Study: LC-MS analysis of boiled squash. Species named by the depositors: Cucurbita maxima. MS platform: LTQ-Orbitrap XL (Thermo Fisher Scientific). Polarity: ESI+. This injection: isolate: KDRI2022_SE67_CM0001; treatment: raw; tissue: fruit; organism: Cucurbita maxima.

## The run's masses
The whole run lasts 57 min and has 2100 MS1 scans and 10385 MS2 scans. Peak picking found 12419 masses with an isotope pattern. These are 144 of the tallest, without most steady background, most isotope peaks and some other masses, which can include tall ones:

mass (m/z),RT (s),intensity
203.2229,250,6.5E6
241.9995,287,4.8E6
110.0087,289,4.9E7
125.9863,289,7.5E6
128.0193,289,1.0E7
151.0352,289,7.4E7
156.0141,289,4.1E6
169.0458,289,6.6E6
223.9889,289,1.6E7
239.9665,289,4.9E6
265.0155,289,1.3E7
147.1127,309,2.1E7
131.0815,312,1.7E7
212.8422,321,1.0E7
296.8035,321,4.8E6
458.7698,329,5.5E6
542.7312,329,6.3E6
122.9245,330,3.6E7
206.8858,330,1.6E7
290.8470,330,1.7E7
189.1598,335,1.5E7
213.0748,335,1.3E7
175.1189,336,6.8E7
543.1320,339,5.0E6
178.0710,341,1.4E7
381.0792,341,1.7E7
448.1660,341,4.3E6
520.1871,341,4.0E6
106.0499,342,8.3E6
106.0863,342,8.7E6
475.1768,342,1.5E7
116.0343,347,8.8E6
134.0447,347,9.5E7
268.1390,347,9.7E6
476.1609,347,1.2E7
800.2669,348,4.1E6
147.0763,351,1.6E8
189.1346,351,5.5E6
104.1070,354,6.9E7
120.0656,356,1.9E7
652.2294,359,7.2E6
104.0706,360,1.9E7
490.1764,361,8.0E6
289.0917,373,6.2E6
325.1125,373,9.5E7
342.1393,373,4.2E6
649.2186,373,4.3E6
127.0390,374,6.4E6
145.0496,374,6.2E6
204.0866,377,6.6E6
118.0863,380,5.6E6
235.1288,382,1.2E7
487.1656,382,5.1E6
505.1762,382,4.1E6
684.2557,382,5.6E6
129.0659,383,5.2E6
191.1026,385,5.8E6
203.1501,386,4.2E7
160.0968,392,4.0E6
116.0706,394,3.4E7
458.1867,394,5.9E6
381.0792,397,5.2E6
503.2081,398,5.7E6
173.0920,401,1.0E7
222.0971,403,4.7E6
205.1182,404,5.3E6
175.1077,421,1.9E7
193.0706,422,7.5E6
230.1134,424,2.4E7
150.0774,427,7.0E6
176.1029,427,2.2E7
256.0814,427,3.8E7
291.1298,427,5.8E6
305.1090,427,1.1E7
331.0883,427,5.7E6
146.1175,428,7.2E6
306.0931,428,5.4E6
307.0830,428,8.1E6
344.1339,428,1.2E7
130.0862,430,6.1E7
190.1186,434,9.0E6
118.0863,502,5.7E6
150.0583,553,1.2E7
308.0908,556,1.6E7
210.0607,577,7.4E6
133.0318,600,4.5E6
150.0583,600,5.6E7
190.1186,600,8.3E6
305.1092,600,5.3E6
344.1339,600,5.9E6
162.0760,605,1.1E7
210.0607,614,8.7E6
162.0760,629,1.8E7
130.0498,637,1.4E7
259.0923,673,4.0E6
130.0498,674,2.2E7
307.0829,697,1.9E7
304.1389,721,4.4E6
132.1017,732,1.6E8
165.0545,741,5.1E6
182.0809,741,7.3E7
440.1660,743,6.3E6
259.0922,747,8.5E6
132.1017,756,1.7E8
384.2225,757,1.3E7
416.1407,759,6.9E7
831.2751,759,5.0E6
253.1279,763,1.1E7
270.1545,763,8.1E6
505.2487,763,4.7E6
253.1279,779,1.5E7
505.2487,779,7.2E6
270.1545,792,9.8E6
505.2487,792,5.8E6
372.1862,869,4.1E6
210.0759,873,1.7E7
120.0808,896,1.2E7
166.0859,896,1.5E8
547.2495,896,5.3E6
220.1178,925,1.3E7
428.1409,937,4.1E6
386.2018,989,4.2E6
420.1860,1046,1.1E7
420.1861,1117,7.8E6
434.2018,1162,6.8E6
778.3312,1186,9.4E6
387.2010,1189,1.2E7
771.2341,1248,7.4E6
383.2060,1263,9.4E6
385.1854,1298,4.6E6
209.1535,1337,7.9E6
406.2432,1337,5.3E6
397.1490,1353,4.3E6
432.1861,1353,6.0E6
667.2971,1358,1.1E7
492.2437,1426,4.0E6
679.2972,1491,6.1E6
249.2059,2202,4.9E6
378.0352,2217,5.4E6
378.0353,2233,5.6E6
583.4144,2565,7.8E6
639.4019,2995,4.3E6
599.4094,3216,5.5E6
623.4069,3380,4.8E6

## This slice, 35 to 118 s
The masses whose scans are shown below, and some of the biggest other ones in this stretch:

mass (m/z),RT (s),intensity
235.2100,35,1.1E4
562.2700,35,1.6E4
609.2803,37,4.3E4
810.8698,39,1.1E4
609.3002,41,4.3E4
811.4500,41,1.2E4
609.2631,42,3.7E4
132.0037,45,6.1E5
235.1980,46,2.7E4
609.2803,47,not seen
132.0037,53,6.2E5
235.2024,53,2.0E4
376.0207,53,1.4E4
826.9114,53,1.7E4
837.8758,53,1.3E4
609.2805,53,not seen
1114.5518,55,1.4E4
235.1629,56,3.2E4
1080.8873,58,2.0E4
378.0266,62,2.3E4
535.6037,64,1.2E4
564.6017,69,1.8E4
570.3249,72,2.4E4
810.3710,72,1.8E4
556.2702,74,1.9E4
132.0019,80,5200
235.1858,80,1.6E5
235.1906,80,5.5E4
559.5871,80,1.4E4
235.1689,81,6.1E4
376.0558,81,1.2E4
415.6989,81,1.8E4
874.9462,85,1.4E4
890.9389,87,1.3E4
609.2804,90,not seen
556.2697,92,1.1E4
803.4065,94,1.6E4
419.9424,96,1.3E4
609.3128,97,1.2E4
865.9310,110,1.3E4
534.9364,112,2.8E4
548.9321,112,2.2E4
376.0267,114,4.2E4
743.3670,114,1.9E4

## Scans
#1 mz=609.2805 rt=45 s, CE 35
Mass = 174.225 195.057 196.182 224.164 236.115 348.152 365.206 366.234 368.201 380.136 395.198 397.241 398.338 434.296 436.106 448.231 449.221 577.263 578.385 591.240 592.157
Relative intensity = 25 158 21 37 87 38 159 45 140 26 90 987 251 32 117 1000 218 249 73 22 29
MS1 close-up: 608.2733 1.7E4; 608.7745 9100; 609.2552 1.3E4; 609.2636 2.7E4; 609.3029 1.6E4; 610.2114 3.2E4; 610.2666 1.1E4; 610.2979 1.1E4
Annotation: Ion formula probably C33H41N2O9+. A better scan would help confirm this.

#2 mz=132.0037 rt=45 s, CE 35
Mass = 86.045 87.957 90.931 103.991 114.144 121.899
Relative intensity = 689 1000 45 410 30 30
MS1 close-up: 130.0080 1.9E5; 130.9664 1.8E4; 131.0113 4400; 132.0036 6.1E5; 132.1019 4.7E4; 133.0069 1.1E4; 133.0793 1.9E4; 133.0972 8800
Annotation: Likely inorganic or metal-containing ion. A better scan would help confirm this.

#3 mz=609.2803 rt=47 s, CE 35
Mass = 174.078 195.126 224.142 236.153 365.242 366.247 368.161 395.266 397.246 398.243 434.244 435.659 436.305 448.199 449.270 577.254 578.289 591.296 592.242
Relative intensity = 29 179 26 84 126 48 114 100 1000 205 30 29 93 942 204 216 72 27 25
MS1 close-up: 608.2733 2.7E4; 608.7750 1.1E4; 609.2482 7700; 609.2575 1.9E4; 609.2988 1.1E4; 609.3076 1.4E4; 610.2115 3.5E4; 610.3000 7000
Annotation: [M+H]+ of C33H40N2O9; best candidate, uncertain: Reserpine, COC(=O)C1C2CC3c4[nH]c5cc(OC)ccc5c4CCN3CC2CC(OC(=O)c2cc(OC)c(OC)c(OC)c2)C1OC.
Chance of each structure for C33H40N2O9 [M+H]+: Reserpine, COC(=O)C1C2CC3c4[nH]c5cc(OC)ccc5c4CCN3CC2CC(OC(=O)c2cc(OC)c(OC)c(OC)c2)C1OC (0.62); Methoserpidine, COC(=O)C1C2CC3c4[nH]c5ccc(OC)cc5c4CCN3CC2CC(OC(=O)c2cc(OC)c(OC)c(OC)c2)C1OC (0.11); other (0.27)
Fragment ions: 365.242 = C20H33N2O4+; 448.199 = C23H30NO8+ (C10H11NO lost); 449.270 = C29H37O4+ (C4H4N2O5 lost); 577.254 = C32H37N2O8+ (CH4O lost)

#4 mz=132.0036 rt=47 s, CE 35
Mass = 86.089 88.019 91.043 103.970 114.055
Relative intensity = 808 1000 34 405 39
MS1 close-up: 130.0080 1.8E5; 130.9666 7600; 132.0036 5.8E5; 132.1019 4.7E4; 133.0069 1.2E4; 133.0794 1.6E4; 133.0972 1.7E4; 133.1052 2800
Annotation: Likely inorganic or metal-containing ion. A better scan would help confirm this.

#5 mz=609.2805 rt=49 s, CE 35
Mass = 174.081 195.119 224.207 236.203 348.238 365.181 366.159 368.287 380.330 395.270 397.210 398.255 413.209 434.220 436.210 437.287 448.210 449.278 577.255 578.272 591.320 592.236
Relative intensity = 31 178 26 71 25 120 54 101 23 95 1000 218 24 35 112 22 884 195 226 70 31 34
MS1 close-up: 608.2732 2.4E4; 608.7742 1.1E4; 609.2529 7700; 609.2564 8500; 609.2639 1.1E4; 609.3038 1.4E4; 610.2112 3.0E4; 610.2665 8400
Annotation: [M+H]+ of C33H40N2O9; best candidate, uncertain: Reserpine, COC(=O)C1C2CC3c4[nH]c5cc(OC)ccc5c4CCN3CC2CC(OC(=O)c2cc(OC)c(OC)c(OC)c2)C1OC.
Chance of each structure for C33H40N2O9 [M+H]+: Reserpine, COC(=O)C1C2CC3c4[nH]c5cc(OC)ccc5c4CCN3CC2CC(OC(=O)c2cc(OC)c(OC)c(OC)c2)C1OC (0.56); Methoserpidine, COC(=O)C1C2CC3c4[nH]c5ccc(OC)cc5c4CCN3CC2CC(OC(=O)c2cc(OC)c(OC)c(OC)c2)C1OC (0.12); other (0.32)
Fragment ions: 195.119 = C15H15+; 236.203 = C15H26NO+; 365.181 = C16H29O9+; 397.210 = C23H29N2O4+; 436.210 = C26H30NO5+ (C7H11NO4 lost); 448.210 = C27H30NO5+ (C6H11NO4 lost); 449.278 = C28H37N2O3+ (C5H4O6 lost); 577.255 = C32H37N2O8+ (CH4O lost)

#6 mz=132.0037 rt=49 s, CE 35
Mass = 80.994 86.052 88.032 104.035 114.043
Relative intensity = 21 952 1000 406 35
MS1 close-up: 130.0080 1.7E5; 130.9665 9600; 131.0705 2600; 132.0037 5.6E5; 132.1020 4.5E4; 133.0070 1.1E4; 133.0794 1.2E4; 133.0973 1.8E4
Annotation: Likely inorganic or metal-containing ion. A better scan would help confirm this.

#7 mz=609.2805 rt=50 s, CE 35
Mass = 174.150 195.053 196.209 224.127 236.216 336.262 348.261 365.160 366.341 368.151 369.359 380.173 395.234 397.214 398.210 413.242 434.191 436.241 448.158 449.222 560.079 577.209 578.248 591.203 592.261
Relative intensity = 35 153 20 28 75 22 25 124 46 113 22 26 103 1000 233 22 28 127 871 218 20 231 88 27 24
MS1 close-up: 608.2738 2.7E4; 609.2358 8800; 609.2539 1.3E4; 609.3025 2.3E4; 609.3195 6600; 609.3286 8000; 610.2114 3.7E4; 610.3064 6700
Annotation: [M+H]+ of C33H40N2O9; best candidate, uncertain: Reserpine, COC(=O)C1C2CC3c4[nH]c5cc(OC)ccc5c4CCN3CC2CC(OC(=O)c2cc(OC)c(OC)c(OC)c2)C1OC. Class: Corynanthean-type alkaloids.
Chance of each structure for C33H40N2O9 [M+H]+: Reserpine, COC(=O)C1C2CC3c4[nH]c5cc(OC)ccc5c4CCN3CC2CC(OC(=O)c2cc(OC)c(OC)c(OC)c2)C1OC (0.56); other (0.44)
Fragment ions: 365.160 = C19H25O7+; 368.151 = C21H22NO5+; 398.210 = C27H28NO2+; 448.158 = C22H26NO9+ (C11H15N lost); 449.222 = C30H29N2O2+

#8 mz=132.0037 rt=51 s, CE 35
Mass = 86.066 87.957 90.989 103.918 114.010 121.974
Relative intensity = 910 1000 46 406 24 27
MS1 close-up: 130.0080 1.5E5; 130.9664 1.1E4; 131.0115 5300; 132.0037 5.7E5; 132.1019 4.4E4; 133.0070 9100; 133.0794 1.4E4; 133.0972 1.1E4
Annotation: Likely inorganic or metal-containing ion. A better scan would help confirm this.

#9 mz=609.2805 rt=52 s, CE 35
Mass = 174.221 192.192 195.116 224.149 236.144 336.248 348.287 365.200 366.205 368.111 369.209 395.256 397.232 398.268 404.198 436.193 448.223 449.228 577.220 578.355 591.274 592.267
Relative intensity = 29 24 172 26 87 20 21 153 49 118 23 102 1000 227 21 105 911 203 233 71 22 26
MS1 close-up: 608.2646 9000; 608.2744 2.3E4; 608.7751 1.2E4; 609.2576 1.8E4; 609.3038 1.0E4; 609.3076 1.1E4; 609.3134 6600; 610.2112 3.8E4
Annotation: [M+H]+ of C33H40N2O9; best candidate, uncertain: Reserpine, COC(=O)C1C2CC3c4[nH]c5cc(OC)ccc5c4CCN3CC2CC(OC(=O)c2cc(OC)c(OC)c(OC)c2)C1OC. A better scan would help confirm this.
Chance of each structure for C33H40N2O9 [M+H]+: Reserpine, COC(=O)C1C2CC3c4[nH]c5cc(OC)ccc5c4CCN3CC2CC(OC(=O)c2cc(OC)c(OC)c(OC)c2)C1OC (0.58); Methoserpidine, COC(=O)C1C2CC3c4[nH]c5ccc(OC)cc5c4CCN3CC2CC(OC(=O)c2cc(OC)c(OC)c(OC)c2)C1OC (0.18); other (0.24)
Fragment ions: 195.116 = C15H15+; 236.144 = C17H18N+; 365.200 = C26H25N2+; 368.111 = C20H18NO6+; 397.232 = C20H33N2O6+; 398.268 = C25H36NO3+; 436.193 = C22H30NO8+ (C11H11NO lost)

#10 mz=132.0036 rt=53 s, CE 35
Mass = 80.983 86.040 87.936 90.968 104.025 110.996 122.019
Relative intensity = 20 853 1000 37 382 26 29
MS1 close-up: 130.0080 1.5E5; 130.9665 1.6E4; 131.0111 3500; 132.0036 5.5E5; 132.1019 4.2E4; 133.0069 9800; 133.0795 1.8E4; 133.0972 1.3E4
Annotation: Likely inorganic or metal-containing ion. A better scan would help confirm this.

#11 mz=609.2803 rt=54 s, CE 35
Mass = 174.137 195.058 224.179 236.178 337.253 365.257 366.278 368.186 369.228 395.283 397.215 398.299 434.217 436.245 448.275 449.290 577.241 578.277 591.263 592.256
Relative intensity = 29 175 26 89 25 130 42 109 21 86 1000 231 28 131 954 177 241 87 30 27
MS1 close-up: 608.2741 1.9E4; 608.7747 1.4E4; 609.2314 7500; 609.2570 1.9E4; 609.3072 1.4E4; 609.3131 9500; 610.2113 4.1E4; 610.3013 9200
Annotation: [M+H]+ of C33H40N2O9; best candidate, uncertain: Reserpine, COC(=O)C1C2CC3c4[nH]c5cc(OC)ccc5c4CCN3CC2CC(OC(=O)c2cc(OC)c(OC)c(OC)c2)C1OC. Class: Corynanthean-type alkaloids.
Chance of each structure for C33H40N2O9 [M+H]+: Reserpine, COC(=O)C1C2CC3c4[nH]c5cc(OC)ccc5c4CCN3CC2CC(OC(=O)c2cc(OC)c(OC)c(OC)c2)C1OC (0.56); Methoserpidine, COC(=O)C1C2CC3c4[nH]c5ccc(OC)cc5c4CCN3CC2CC(OC(=O)c2cc(OC)c(OC)c(OC)c2)C1OC (0.20); other (0.24)
Fragment ions: 366.278 = C25H36NO+; 368.186 = C22H26NO4+

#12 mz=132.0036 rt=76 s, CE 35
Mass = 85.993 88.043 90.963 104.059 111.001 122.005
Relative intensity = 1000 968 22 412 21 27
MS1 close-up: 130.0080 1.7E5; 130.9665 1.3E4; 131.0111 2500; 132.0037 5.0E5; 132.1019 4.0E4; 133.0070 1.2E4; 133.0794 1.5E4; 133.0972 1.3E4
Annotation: Likely inorganic or metal-containing ion. A better scan would help confirm this.

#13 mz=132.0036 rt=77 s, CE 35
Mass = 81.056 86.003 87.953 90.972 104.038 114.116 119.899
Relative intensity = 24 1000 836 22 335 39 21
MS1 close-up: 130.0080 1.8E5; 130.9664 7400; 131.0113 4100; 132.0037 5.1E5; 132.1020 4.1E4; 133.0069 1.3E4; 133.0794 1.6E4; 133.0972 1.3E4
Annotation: Likely inorganic or metal-containing ion. A better scan would help confirm this.

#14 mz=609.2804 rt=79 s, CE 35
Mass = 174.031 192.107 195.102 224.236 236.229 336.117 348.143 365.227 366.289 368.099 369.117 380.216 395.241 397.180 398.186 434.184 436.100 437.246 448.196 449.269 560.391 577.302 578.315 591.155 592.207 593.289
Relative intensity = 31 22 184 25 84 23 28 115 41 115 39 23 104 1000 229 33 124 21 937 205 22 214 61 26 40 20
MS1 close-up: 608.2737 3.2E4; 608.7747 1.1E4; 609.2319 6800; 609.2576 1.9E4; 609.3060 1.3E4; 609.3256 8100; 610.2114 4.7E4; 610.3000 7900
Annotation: [M+H]+ of C33H40N2O9; best candidate, uncertain: Reserpine, COC(=O)C1C2CC3c4[nH]c5cc(OC)ccc5c4CCN3CC2CC(OC(=O)c2cc(OC)c(OC)c(OC)c2)C1OC.
Chance of each structure for C33H40N2O9 [M+H]+: Reserpine, COC(=O)C1C2CC3c4[nH]c5cc(OC)ccc5c4CCN3CC2CC(OC(=O)c2cc(OC)c(OC)c(OC)c2)C1OC (0.56); other (0.44)
Fragment ions: 195.102 = C11H15O3+; 368.099 = C16H18NO9+; 397.180 = C27H25O3+; 436.100 = C23H18NO8+ (C10H23NO lost); 448.196 = C23H30NO8+ (C10H11NO lost); 449.269 = C29H37O4+ (C4H4N2O5 lost)

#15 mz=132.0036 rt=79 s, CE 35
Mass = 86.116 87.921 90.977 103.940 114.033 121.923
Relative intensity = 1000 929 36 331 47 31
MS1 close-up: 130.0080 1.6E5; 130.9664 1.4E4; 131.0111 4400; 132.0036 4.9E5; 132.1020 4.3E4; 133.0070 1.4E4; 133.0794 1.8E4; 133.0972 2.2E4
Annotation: Likely inorganic or metal-containing ion.

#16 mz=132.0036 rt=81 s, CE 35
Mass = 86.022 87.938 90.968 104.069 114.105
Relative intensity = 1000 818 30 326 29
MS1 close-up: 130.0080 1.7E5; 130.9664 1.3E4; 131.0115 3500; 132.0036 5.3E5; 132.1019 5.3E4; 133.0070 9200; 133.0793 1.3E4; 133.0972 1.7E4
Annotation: Likely inorganic or metal-containing ion. A better scan would help confirm this.

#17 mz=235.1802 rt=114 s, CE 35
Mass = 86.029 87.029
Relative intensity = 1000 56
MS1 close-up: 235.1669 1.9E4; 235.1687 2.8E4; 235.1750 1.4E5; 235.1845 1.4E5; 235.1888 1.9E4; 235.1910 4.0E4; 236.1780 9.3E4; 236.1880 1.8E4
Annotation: Ion formula probably C14H23N2O+. Much of the strong signal is not assigned to this ion.

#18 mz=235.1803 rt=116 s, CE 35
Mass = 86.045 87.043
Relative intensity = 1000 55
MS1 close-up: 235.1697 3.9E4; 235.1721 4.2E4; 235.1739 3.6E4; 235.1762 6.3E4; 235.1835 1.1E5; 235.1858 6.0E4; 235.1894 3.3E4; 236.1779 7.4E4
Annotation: Ion formula probably C14H23N2O+. Much of the strong signal is not assigned to this ion.

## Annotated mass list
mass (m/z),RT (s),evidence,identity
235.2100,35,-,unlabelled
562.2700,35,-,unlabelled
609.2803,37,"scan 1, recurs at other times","tentatively C33H41N2O9+ (perhaps background, or a peak's tail)"
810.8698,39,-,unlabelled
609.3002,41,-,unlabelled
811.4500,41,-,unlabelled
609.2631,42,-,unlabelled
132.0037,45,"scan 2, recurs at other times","probably an inorganic or metal-containing ion (perhaps background, or a peak's tail)"
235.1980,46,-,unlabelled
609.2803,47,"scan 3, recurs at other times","tentatively Reserpine, C33H40N2O9 [M+H]+, often an added standard (not in the survey scan, so doubtful) (perhaps background, or a peak's tail)"
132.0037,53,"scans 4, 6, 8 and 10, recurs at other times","probably an inorganic or metal-containing ion (perhaps background, or a peak's tail)"
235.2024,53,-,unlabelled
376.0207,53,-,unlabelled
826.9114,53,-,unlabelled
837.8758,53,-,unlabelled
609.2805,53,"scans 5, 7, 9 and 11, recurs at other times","tentatively Reserpine, C33H40N2O9 [M+H]+, often an added standard (not in the survey scan, so doubtful) (perhaps background, or a peak's tail)"
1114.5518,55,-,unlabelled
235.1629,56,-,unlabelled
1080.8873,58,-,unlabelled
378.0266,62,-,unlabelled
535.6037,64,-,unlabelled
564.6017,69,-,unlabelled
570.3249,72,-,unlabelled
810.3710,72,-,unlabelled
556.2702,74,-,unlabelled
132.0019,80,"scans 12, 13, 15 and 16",probably an inorganic or metal-containing ion
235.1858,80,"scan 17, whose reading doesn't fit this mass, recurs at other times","unlabelled (perhaps background, or a peak's tail)"
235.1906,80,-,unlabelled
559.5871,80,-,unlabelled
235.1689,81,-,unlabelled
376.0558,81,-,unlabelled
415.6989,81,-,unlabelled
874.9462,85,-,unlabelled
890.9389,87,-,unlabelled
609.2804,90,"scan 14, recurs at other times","tentatively Reserpine, C33H40N2O9 [M+H]+, often an added standard (not in the survey scan, so doubtful) (perhaps background, or a peak's tail)"
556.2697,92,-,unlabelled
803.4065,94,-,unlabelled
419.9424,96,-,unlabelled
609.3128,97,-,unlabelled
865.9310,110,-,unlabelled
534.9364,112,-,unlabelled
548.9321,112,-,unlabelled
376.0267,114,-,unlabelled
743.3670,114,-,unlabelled